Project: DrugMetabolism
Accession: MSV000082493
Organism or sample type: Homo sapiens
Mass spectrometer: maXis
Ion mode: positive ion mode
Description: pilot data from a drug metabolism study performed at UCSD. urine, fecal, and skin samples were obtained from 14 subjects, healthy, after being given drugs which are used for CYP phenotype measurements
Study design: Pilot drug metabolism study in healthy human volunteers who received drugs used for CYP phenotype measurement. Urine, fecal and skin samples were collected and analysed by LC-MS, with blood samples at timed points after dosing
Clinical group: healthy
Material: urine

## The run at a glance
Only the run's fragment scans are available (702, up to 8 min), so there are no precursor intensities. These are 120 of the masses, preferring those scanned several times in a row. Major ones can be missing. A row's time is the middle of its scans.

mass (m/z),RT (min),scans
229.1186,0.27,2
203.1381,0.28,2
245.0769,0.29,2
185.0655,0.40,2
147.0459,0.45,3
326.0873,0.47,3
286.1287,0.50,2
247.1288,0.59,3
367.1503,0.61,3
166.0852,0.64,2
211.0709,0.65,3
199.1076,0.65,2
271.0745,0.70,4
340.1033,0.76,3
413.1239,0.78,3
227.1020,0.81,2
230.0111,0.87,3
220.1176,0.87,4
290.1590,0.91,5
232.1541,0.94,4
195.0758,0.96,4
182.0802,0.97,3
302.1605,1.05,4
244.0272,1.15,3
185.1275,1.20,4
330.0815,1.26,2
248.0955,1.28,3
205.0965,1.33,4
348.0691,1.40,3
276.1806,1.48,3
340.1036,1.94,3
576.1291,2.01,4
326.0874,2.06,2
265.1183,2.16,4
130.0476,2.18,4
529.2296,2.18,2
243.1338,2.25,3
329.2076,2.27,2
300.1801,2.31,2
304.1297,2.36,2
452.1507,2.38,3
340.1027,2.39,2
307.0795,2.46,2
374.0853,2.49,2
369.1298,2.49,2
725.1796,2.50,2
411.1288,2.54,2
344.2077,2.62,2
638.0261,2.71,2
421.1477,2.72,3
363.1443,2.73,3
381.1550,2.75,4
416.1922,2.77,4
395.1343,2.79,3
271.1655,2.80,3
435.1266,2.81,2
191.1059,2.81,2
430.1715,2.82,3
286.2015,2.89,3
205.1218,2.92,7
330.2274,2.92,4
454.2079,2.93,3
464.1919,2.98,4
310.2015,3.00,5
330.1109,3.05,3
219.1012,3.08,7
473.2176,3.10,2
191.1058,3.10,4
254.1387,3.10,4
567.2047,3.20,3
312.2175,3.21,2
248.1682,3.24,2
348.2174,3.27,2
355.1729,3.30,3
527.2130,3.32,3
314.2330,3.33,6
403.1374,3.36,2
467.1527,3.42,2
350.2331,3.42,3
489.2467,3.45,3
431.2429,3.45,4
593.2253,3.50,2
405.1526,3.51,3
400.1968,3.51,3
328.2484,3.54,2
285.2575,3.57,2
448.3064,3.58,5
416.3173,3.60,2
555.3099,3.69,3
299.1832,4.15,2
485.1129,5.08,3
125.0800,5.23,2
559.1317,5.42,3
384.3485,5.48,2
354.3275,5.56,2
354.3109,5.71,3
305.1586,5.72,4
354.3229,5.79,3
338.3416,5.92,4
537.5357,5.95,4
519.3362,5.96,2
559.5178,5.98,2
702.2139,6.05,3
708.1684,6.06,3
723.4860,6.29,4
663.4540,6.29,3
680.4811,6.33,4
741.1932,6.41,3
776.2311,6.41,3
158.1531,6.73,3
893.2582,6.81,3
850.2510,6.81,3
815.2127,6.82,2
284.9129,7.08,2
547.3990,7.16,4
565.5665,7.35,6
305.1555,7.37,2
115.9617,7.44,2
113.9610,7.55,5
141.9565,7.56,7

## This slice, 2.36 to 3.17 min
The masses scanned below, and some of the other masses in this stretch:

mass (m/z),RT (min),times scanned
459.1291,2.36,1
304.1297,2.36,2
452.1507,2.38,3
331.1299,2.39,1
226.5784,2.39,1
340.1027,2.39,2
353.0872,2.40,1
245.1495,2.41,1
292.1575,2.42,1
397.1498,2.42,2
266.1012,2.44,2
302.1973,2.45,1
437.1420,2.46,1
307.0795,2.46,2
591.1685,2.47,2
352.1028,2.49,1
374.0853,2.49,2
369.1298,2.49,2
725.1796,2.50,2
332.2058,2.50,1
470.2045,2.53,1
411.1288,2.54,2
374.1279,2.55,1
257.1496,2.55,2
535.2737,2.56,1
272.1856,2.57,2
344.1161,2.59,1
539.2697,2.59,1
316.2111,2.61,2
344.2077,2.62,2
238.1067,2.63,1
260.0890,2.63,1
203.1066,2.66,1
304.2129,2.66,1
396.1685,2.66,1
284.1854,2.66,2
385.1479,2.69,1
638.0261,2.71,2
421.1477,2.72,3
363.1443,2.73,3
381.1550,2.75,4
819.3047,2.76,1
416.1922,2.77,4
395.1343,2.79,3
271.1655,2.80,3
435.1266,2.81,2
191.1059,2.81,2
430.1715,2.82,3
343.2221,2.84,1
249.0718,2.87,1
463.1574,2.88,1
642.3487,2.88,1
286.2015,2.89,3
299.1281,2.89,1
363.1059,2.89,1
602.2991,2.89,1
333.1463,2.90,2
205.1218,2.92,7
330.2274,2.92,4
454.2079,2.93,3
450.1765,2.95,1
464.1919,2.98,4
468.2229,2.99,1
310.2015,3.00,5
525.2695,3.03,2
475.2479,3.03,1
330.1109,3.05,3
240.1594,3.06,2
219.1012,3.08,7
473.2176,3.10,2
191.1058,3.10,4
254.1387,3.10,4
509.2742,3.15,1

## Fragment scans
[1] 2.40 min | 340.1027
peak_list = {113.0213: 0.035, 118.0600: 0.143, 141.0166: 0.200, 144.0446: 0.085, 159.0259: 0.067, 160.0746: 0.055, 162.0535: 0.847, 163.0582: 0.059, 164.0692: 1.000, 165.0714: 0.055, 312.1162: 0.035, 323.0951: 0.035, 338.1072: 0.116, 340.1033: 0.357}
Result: C15H18NO8+; most likely C15H17NO8 as [M+H]+. No structure assigned. (p = 0.72).
Assigned peaks:
- 141.0166: C6H5O4+
- 144.0446: C9H6NO+
- 159.0259: C6H7O5+
- 160.0746: C10H10NO+
- 162.0535: C9H8NO2+
- 164.0692: C9H10NO2+
- 340.1033: C15H18NO8+ precursor

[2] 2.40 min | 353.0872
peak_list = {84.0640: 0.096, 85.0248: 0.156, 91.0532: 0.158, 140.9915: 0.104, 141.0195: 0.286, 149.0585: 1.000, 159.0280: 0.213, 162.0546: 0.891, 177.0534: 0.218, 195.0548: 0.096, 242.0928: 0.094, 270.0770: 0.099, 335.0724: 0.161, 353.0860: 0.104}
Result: Precursor loses H2O to 335.0724, C6H8O6 to 177.0534.

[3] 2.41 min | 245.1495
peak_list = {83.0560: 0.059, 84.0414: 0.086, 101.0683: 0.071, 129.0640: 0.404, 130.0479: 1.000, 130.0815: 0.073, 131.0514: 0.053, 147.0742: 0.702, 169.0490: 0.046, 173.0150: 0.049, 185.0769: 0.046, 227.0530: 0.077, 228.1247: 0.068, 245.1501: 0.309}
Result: [M+H]+ of C11H20N2O4; probably hexanoylglutamine, CCCCCC(=O)NC(CCC(N)=O)C(=O)O or a near isomer. (p = 0.73).
Structure candidates for C11H20N2O4 [M+H]+, most likely first:
- 33% hexanoylglutamine, CCCCCC(=O)NC(CCC(N)=O)C(=O)O
- 7% isocaproylglutamine, CC(C)CCC(=O)NC(CCC(N)=O)C(=O)O
- 60% not listed
Assigned peaks:
- 101.0683: C4H9N2O+
- 129.0640: C5H9N2O2+
- 130.0479: C5H8NO3+
- 147.0742: C5H11N2O3+
- 245.1501: C11H21N2O4+ precursor

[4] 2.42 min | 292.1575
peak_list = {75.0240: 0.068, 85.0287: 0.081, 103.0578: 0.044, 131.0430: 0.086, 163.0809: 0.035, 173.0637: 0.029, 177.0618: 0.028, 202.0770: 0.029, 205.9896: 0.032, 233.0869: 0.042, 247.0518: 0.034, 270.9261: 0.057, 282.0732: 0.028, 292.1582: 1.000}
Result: Small ions: 85.0287 C4H5O2+.

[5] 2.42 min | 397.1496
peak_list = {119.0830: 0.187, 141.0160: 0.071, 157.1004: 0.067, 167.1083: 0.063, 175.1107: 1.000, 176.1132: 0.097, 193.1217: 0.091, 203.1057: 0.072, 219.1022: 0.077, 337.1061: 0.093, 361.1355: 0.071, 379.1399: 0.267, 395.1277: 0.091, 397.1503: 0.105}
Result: Best ion formula, uncertain: C19H25O9+. The call may need more than this one scan. (p = 0.53).
Assigned peaks:
- 119.0830: C9H11+
- 141.0160: C6H5O4+
- 157.1004: C12H13+
- 175.1107: C12H15O+
- 193.1217: C12H17O2+
- 203.1057: C13H15O2+
- 397.1503: C19H25O9+ precursor

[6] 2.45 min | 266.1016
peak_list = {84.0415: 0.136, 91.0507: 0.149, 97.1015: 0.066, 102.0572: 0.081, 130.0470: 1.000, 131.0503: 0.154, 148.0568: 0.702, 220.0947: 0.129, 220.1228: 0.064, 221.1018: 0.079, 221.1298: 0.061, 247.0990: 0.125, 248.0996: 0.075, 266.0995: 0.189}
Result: The ion is C13H16NO5+. This scan alone may not settle the call.

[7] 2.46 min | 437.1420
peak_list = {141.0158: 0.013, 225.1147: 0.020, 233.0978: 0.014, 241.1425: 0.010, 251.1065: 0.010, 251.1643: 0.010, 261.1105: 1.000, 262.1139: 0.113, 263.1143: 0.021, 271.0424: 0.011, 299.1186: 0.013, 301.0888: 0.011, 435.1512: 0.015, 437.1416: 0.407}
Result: Best ion formula, uncertain: C21H25O10+. This scan alone may not settle the call. (p = 0.73).
Assigned peaks:
- 261.1105: C15H17O4+
- 437.1416: C21H25O10+ precursor

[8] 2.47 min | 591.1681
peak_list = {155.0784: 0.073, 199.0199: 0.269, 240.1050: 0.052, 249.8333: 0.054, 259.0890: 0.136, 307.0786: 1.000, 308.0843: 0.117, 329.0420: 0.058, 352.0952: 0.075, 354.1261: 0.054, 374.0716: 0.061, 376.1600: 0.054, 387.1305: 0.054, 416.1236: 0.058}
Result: Best ion formula, uncertain: C26H32NaO14+. (p = 0.53).
Assigned peaks:
- 259.0890: C13H16NaO4+
- 329.0420: C11H14NaO10+

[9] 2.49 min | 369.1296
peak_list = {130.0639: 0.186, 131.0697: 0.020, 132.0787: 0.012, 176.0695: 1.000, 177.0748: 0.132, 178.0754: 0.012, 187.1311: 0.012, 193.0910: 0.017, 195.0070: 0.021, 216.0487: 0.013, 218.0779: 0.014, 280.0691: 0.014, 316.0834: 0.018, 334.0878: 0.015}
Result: Best ion formula, uncertain: C16H21N2O8+. This scan alone may not settle the call. (p = 0.73).
Structure candidates for C16H17NO8 [M+NH4]+, most likely first:
- 14% Indolylacetylglucuronide, O=C(Cc1c[nH]c2ccccc12)OC1OC(C(=O)O)C(O)C(O)C1O
- 4% O=C(O)Cc1cn(C2OC(C(=O)O)C(O)C(O)C2O)c2ccccc12 (in silico)
- 82% not listed
Assigned peaks:
- 130.0639: C9H8N+
- 176.0695: C10H10NO2+

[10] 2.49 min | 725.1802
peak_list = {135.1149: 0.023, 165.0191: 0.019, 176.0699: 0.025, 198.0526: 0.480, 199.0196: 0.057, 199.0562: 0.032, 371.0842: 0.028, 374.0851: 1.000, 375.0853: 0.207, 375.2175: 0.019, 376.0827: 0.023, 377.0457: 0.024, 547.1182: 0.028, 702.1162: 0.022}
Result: Best ion formula, uncertain: C32H34N2NaO16+. (p = 0.84)

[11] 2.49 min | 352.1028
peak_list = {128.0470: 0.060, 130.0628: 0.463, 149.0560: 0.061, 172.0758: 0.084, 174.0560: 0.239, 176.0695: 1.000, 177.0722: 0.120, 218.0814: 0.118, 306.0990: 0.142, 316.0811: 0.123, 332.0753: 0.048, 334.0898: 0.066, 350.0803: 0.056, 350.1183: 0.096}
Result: Best ion formula, uncertain: C16H18NO8+. This ion alone may not settle the call. (p = 0.71).
Assigned peaks:
- 128.0470: C9H6N+
- 130.0628: C9H8N+
- 172.0758: C11H10NO+
- 176.0695: C10H10NO2+
- 218.0814: C12H12NO3+
- 316.0811: C16H14NO6+
- 334.0898: C16H16NO7+

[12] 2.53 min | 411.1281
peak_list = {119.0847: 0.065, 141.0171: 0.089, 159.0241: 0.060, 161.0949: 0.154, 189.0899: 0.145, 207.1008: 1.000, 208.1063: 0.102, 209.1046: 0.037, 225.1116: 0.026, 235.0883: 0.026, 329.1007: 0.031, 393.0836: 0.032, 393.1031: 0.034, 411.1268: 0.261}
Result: Best ion formula, uncertain: C19H23O10+. (p = 0.62).
Assigned peaks:
- 119.0847: C9H11+
- 141.0171: C6H5O4+
- 161.0949: C11H13O+
- 189.0899: C12H13O2+
- 207.1008: C12H15O3+
- 411.1268: C19H23O10+ precursor

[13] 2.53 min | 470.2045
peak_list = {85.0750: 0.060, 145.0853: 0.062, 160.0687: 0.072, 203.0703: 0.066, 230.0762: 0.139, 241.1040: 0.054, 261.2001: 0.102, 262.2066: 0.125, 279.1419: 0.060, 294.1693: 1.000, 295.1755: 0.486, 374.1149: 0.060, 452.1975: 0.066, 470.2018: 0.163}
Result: Precursor loses C6H8O6 to 294.1693. Small ions: 85.0750 C4H9N2+. Tentative formulas, best first: C25H29FN3O5+ 0.19.

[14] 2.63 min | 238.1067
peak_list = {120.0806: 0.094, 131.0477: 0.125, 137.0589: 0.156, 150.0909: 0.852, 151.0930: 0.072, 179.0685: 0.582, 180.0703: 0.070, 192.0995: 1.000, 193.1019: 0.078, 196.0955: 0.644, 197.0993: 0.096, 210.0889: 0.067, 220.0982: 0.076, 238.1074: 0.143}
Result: Formula C12H15NO4, ion [M+H]+. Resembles N-Acetyl-O-methyltyrosine (COc1ccc(CC(NC(C)=O)C(=O)O)cc1) but not peak for peak; possibly an isomer. Compound class: Carboxylic acids and derivatives.
Assigned peaks:
- 137.0589: C8H9O2+
- 150.0909: C9H12NO+
- 179.0685: C10H11O3+
- 192.0995: C11H14NO2+
- 196.0955: C10H14NO3+
- 238.1074: C12H16NO4+ precursor

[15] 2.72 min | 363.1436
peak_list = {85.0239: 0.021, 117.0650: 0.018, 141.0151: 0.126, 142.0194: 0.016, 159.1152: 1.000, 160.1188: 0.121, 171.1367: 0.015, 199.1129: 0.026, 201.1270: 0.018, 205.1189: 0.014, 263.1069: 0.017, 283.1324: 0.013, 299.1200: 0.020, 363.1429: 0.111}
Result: The ion is C19H23O7+. (p = 0.98).
Assigned peaks:
- 159.1152: C12H15+
- 363.1429: C19H23O7+ precursor

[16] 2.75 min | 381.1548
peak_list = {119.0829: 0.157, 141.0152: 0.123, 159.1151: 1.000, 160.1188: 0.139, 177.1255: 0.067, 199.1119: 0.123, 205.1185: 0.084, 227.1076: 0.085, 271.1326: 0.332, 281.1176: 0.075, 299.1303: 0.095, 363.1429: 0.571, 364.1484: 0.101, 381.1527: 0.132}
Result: The ion is C19H25O8+. (p = 0.99).
Assigned peaks:
- 119.0829: C9H11+
- 141.0152: C6H5O4+
- 159.1151: C12H15+
- 177.1255: C12H17O+
- 199.1119: C14H15O+
- 205.1185: C13H17O2+
- 271.1326: C17H19O3+
- 363.1429: C19H23O7+
- 381.1527: C19H25O8+ precursor

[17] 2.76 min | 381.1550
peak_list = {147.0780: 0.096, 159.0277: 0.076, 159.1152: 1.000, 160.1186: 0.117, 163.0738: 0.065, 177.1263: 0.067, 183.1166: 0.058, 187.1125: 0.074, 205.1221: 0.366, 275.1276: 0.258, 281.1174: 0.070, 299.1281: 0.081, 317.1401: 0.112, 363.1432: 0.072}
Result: Best ion formula, uncertain: C19H25O8+. This ion alone may not settle the call. (p = 0.83).
Assigned peaks:
- 147.0780: C10H11O+
- 159.0277: C6H7O5+
- 159.1152: C12H15+
- 163.0738: C10H11O2+
- 177.1263: C12H17O+
- 183.1166: C14H15+
- 205.1221: C13H17O2+
- 275.1276: C16H19O4+
- 281.1174: C18H17O3+
- 299.1281: C18H19O4+
- 363.1432: C19H23O7+

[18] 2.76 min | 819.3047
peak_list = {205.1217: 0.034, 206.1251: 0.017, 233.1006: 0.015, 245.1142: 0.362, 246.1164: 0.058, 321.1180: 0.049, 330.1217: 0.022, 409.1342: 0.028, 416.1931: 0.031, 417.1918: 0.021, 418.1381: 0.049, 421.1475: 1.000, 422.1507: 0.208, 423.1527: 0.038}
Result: C38H52NaO18+; most likely C19H26O9 as [2M+Na]+. No structure assigned. This ion alone may not settle the call. (p = 0.93).
Assigned peaks:
- 321.1180: C13H21O9+

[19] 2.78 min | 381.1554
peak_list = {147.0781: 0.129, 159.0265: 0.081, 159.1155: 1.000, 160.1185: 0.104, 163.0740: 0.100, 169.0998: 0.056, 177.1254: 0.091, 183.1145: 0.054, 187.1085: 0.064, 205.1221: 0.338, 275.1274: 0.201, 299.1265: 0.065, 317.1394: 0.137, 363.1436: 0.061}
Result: Appears at about the same time as scan 18, and the two masses fit one molecule, C19H26O9, as [2M+Na]+ there and [M+H-H2O]+ here. The ion is then C19H25O8+.
Assigned peaks:
- 147.0781: C10H11O+
- 159.0265: C6H7O5+
- 159.1155: C12H15+
- 163.0740: C10H11O2+
- 169.0998: C13H13+
- 177.1254: C12H17O+
- 183.1145: C14H15+
- 187.1085: C13H15O+
- 205.1221: C13H17O2+
- 275.1274: C16H19O4+
- 299.1265: C18H19O4+
- 363.1436: C19H23O7+

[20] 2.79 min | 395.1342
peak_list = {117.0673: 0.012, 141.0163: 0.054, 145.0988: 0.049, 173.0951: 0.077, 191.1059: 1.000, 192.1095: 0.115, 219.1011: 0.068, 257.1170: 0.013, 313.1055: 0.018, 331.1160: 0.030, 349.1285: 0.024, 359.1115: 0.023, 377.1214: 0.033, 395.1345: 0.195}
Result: The ion is C19H23O9+. (p = 0.92).
Structure candidates for C19H24O10 [M+H-H2O]+, most likely first:
- 30% CC(Cc1ccc(C(C)C(=O)OC2OC(C(=O)O)C(O)C(O)C2O)cc1)C(=O)O
- 70% not listed
Assigned peaks:
- 141.0163: C6H5O4+
- 145.0988: C11H13+
- 173.0951: C12H13O+
- 191.1059: C12H15O2+
- 219.1011: C13H15O3+
- 395.1345: C19H23O9+ precursor

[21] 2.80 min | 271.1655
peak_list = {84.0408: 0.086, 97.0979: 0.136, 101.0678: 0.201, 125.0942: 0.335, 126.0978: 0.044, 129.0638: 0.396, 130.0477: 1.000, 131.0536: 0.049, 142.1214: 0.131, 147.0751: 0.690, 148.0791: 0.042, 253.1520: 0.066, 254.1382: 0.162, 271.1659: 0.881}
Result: FA 8:1 amide of glutamine, C13H22N2O4, [M+H]+ (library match).
Assigned peaks:
- 125.0942: C8H13O+
- 129.0638: C5H9N2O2+
- 130.0477: C5H8NO3+
- 142.1214: C8H16NO+
- 147.0751: C5H11N2O3+
- 253.1520: C13H21N2O3+
- 254.1382: C13H20NO4+
- 271.1659: C13H23N2O4+ precursor

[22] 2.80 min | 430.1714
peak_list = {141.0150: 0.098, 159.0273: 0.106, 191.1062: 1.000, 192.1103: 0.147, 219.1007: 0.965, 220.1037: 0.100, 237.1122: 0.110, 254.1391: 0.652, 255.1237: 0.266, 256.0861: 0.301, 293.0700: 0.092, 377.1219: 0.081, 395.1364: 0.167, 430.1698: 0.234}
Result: The ion is C19H28NO10+. (p = 0.98).
Assigned peaks:
- 159.0273: C6H7O5+
- 191.1062: C12H15O2+
- 219.1007: C13H15O3+
- 377.1219: C19H21O8+
- 430.1698: C19H28NO10+ precursor

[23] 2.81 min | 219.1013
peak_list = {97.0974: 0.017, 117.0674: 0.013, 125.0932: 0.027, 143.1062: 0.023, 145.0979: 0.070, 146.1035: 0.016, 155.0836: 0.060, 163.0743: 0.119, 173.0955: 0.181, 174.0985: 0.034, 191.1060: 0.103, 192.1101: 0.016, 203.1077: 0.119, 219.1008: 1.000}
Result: The ion is C13H15O3+. This scan alone may not settle the call. (p = 0.93).
Assigned peaks:
- 117.0674: C9H9+
- 155.0836: C12H11+
- 163.0743: C10H11O2+
- 173.0955: C12H13O+
- 191.1060: C12H15O2+
- 219.1008: C13H15O3+ precursor

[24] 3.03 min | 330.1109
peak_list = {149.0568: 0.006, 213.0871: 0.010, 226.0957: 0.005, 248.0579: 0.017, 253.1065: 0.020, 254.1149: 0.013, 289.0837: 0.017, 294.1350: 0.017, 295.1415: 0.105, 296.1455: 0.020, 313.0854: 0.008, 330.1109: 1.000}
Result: Best ion formula, uncertain: C16H17ClN5O+. (p = 0.63).
Assigned peaks:
- 149.0568: C4H10ClN4+
- 248.0579: C12H11ClN3O+
- 253.1065: C14H13N4O+
- 289.0837: C14H14ClN4O+
- 294.1350: C16H16N5O+
- 313.0854: C16H14ClN4O+
- 330.1109: C16H17ClN5O+ precursor

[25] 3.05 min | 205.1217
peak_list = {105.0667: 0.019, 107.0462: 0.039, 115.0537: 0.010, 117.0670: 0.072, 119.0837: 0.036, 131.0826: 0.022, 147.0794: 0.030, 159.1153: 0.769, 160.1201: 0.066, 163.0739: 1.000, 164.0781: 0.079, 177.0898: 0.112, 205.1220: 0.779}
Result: The ion is C13H17O2+. (p = 1.00). Class: Phenylpropanoic acids.
Assigned peaks:
- 159.1153: C12H15+
- 163.0739: C10H11O2+
- 177.0898: C11H13O2+
- 205.1220: C13H17O2+ precursor

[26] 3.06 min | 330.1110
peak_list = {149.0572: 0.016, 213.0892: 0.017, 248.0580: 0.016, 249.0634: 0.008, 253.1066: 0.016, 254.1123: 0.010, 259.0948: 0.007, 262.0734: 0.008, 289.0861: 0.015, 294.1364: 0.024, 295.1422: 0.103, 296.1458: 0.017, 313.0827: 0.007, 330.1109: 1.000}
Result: Best ion formula, uncertain: C16H17ClN5O+. (p = 0.63).
Assigned peaks:
- 149.0572: C4H10ClN4+
- 248.0580: C12H11ClN3O+
- 253.1066: C14H13N4O+
- 259.0948: C15H16ClN2+
- 262.0734: C13H13ClN3O+
- 313.0827: C16H14ClN4O+
- 330.1109: C16H17ClN5O+ precursor

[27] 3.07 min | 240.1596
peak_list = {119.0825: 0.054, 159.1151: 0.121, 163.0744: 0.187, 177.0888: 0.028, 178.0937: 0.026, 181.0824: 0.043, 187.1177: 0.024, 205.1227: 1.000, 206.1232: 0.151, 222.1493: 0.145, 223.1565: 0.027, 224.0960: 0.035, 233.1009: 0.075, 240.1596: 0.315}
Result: The ion is C13H22NO3+. This scan alone may not settle the call.

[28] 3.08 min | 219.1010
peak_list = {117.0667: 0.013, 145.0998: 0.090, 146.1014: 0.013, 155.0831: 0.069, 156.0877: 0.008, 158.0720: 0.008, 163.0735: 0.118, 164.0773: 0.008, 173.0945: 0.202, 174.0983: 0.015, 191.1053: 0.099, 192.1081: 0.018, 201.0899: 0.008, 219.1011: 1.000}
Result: The ion is C13H15O3+. (p = 1.00). Class: Phenylpropanoic acids.
Assigned peaks:
- 145.0998: C11H13+
- 155.0831: C12H11+
- 163.0735: C10H11O2+
- 173.0945: C12H13O+
- 191.1053: C12H15O2+
- 201.0899: C13H13O2+
- 219.1011: C13H15O3+ precursor

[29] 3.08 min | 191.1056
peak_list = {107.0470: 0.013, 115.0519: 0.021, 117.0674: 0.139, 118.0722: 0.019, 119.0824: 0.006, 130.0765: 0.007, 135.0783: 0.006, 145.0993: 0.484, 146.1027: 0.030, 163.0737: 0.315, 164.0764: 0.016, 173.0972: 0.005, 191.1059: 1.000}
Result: The ion is C12H15O2+. May be an in-source fragment. (p = 1.00).
Assigned peaks:
- 115.0519: C9H7+
- 117.0674: C9H9+
- 145.0993: C11H13+
- 163.0737: C10H11O2+
- 191.1059: C12H15O2+ precursor

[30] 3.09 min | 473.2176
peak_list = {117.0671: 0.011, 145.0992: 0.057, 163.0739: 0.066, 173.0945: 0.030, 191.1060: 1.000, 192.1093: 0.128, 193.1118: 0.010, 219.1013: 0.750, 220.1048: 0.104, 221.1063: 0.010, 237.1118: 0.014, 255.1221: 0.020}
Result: The ion is C26H33O8+. (p = 0.98).
Assigned peaks:
- 145.0992: C11H13+
- 163.0739: C10H11O2+
- 191.1060: C12H15O2+
- 219.1013: C13H15O3+

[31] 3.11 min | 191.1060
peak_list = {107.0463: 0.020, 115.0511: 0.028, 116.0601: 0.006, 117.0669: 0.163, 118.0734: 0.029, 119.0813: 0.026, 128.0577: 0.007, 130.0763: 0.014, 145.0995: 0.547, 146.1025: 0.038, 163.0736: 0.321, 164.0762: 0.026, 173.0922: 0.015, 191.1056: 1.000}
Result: The ion is C12H15O2+. This scan alone may not settle the call. (p = 0.95).
Assigned peaks:
- 145.0995: C11H13+
- 163.0736: C10H11O2+
- 191.1056: C12H15O2+ precursor

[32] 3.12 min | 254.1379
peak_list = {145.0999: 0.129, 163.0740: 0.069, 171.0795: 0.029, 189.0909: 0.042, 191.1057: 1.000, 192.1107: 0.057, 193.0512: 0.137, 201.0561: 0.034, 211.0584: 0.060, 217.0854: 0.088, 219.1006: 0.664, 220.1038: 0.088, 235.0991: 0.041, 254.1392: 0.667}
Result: Likely Ibuprofen carboxy acid, CC(Cc1ccc(C(C)C(=O)O)cc1)C(=O)O (C13H16O4, [M+NH4]+). (p = 0.88). Class: Phenylpropanoic acids.
Structure candidates for C13H16O4 [M+NH4]+, most likely first:
- 88% Ibuprofen carboxy acid, CC(Cc1ccc(C(C)C(=O)O)cc1)C(=O)O
- 12% not listed
Assigned peaks:
- 145.0999: C11H13+
- 163.0740: C10H11O2+
- 189.0909: C12H13O2+
- 191.1057: C12H15O2+
- 219.1006: C13H15O3+
- 254.1392: C13H20NO4+ precursor

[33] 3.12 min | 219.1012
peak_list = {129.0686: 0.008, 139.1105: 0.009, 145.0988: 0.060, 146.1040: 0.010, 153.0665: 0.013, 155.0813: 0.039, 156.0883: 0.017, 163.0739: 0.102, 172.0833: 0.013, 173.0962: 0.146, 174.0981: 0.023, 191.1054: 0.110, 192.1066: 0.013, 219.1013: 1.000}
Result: Comes out with scan 32, and the two masses fit one molecule, C13H16O4, as [M+NH4]+ there and [M+H-H2O]+ here. The ion is then C13H15O3+.
Assigned peaks:
- 129.0686: C10H9+
- 145.0988: C11H13+
- 163.0739: C10H11O2+
- 173.0962: C12H13O+
- 191.1054: C12H15O2+
- 219.1013: C13H15O3+ precursor

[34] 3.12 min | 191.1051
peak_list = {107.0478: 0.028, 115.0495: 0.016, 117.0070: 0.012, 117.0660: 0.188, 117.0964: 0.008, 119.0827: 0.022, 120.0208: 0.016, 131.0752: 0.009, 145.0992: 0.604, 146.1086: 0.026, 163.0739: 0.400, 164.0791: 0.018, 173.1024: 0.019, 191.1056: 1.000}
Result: The ion is C12H15O2+. May be an in-source fragment. (p = 1.00).
Assigned peaks:
- 107.0478: C7H7O+
- 145.0992: C11H13+
- 163.0739: C10H11O2+
- 191.1056: C12H15O2+ precursor

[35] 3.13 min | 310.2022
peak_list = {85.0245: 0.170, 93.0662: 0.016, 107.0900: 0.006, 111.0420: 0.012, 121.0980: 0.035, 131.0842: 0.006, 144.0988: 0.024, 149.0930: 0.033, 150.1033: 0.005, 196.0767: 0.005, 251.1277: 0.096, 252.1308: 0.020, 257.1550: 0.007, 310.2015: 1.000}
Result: The ion is C17H28NO4+.

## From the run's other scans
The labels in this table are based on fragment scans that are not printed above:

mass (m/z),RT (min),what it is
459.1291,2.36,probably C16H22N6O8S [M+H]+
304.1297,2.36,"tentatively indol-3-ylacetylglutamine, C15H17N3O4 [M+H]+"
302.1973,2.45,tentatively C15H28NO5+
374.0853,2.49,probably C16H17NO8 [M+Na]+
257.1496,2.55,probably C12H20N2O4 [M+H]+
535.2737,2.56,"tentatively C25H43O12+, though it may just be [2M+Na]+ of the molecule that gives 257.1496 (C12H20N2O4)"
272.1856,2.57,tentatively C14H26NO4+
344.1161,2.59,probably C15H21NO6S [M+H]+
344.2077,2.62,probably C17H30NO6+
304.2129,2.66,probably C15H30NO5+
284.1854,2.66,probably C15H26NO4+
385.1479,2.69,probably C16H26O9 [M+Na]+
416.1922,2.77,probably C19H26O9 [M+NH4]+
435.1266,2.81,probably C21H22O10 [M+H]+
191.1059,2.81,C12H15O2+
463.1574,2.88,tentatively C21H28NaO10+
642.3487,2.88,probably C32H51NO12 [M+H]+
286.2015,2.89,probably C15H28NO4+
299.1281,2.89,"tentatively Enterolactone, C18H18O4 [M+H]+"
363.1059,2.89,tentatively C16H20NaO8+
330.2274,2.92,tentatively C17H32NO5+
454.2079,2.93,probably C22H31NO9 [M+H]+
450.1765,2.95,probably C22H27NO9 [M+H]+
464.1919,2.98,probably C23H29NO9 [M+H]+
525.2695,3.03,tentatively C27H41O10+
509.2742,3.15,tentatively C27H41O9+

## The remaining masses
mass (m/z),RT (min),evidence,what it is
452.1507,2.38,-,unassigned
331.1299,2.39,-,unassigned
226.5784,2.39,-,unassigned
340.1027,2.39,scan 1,probably C15H17NO8 [M+H]+
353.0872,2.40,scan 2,unassigned
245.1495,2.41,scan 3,"likely hexanoylglutamine or an isomer, C11H20N2O4 [M+H]+"
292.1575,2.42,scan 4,unassigned
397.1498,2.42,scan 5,tentatively C19H25O9+
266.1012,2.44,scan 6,probably C13H16NO5+
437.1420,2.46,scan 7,tentatively C21H25O10+
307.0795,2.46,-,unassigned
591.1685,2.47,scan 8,tentatively C26H32NaO14+
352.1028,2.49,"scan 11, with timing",probably [M+H]+ of the molecule that gives 374.0853 (C16H17NO8)
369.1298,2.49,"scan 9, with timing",probably [M+NH4]+ of the molecule that gives 374.0853 (C16H17NO8)
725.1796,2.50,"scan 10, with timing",probably [2M+Na]+ of the molecule that gives 374.0853 (C16H17NO8)
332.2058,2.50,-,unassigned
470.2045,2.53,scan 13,unassigned
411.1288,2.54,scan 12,tentatively C19H23O10+
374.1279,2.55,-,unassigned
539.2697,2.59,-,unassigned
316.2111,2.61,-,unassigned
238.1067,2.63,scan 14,"tentatively N-Acetyl-O-methyltyrosine or an isomer, C12H15NO4 [M+H]+"
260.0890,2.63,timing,probably [M+Na]+ of the molecule that gives 238.1067 (tentatively N-Acetyl-O-methyltyrosine or an isomer)
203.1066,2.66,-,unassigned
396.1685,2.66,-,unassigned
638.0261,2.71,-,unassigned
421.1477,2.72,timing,probably [M+Na]+ of the molecule that gives 416.1922 (C19H26O9)
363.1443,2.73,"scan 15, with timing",probably [M+H-2H2O]+ of the molecule that gives 416.1922 (C19H26O9)
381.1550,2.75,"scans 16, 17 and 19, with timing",probably [M+H-H2O]+ of the molecule that gives 416.1922 (C19H26O9)
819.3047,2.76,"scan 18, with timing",probably [2M+Na]+ of the molecule that gives 416.1922 (C19H26O9)
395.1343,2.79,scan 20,C19H23O9+
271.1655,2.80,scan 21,"putatively FA 8:1 amide of glutamine, C13H22N2O4 [M+H]+"
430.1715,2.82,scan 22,C19H28NO10+
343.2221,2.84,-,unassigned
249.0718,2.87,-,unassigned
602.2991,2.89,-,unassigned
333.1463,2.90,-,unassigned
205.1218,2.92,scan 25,C13H17O2+
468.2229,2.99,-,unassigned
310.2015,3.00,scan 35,probably C17H28NO4+
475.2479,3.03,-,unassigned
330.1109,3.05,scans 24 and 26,tentatively C16H17ClN5O+
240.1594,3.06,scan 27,probably C13H22NO3+
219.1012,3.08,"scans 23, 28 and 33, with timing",probably [M+H-H2O]+ of the molecule that gives 254.1387 (likely Ibuprofen carboxy acid)
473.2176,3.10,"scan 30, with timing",probably [2M+H]+ of the molecule that gives 254.1387 (likely Ibuprofen carboxy acid)
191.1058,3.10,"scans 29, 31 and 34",C12H15O2+
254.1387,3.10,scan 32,"likely Ibuprofen carboxy acid, C13H16O4 [M+NH4]+"

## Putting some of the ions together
- At 2.49 min, 4 masses probably come from one molecule, C16H17NO8: 374.0853 [M+Na]+, 352.1028 [M+H]+, 369.1298 [M+NH4]+ and 725.1796 [2M+Na]+.
- At 2.63 min, 2 masses probably come from one molecule, tentatively N-Acetyl-O-methyltyrosine or an isomer (C12H15NO4): 238.1067 [M+H]+ and 260.0890 [M+Na]+.
- At 2.77 min, 5 masses probably come from one molecule, C19H26O9: 416.1922 [M+NH4]+, 421.1477 [M+Na]+, 381.1550 [M+H-H2O]+, 363.1443 [M+H-2H2O]+ and 819.3047 [2M+Na]+.
- At 3.10 min, 3 masses probably come from one molecule, likely Ibuprofen carboxy acid (C13H16O4): 254.1387 [M+NH4]+, 219.1012 [M+H-H2O]+ and 473.2176 [2M+H]+.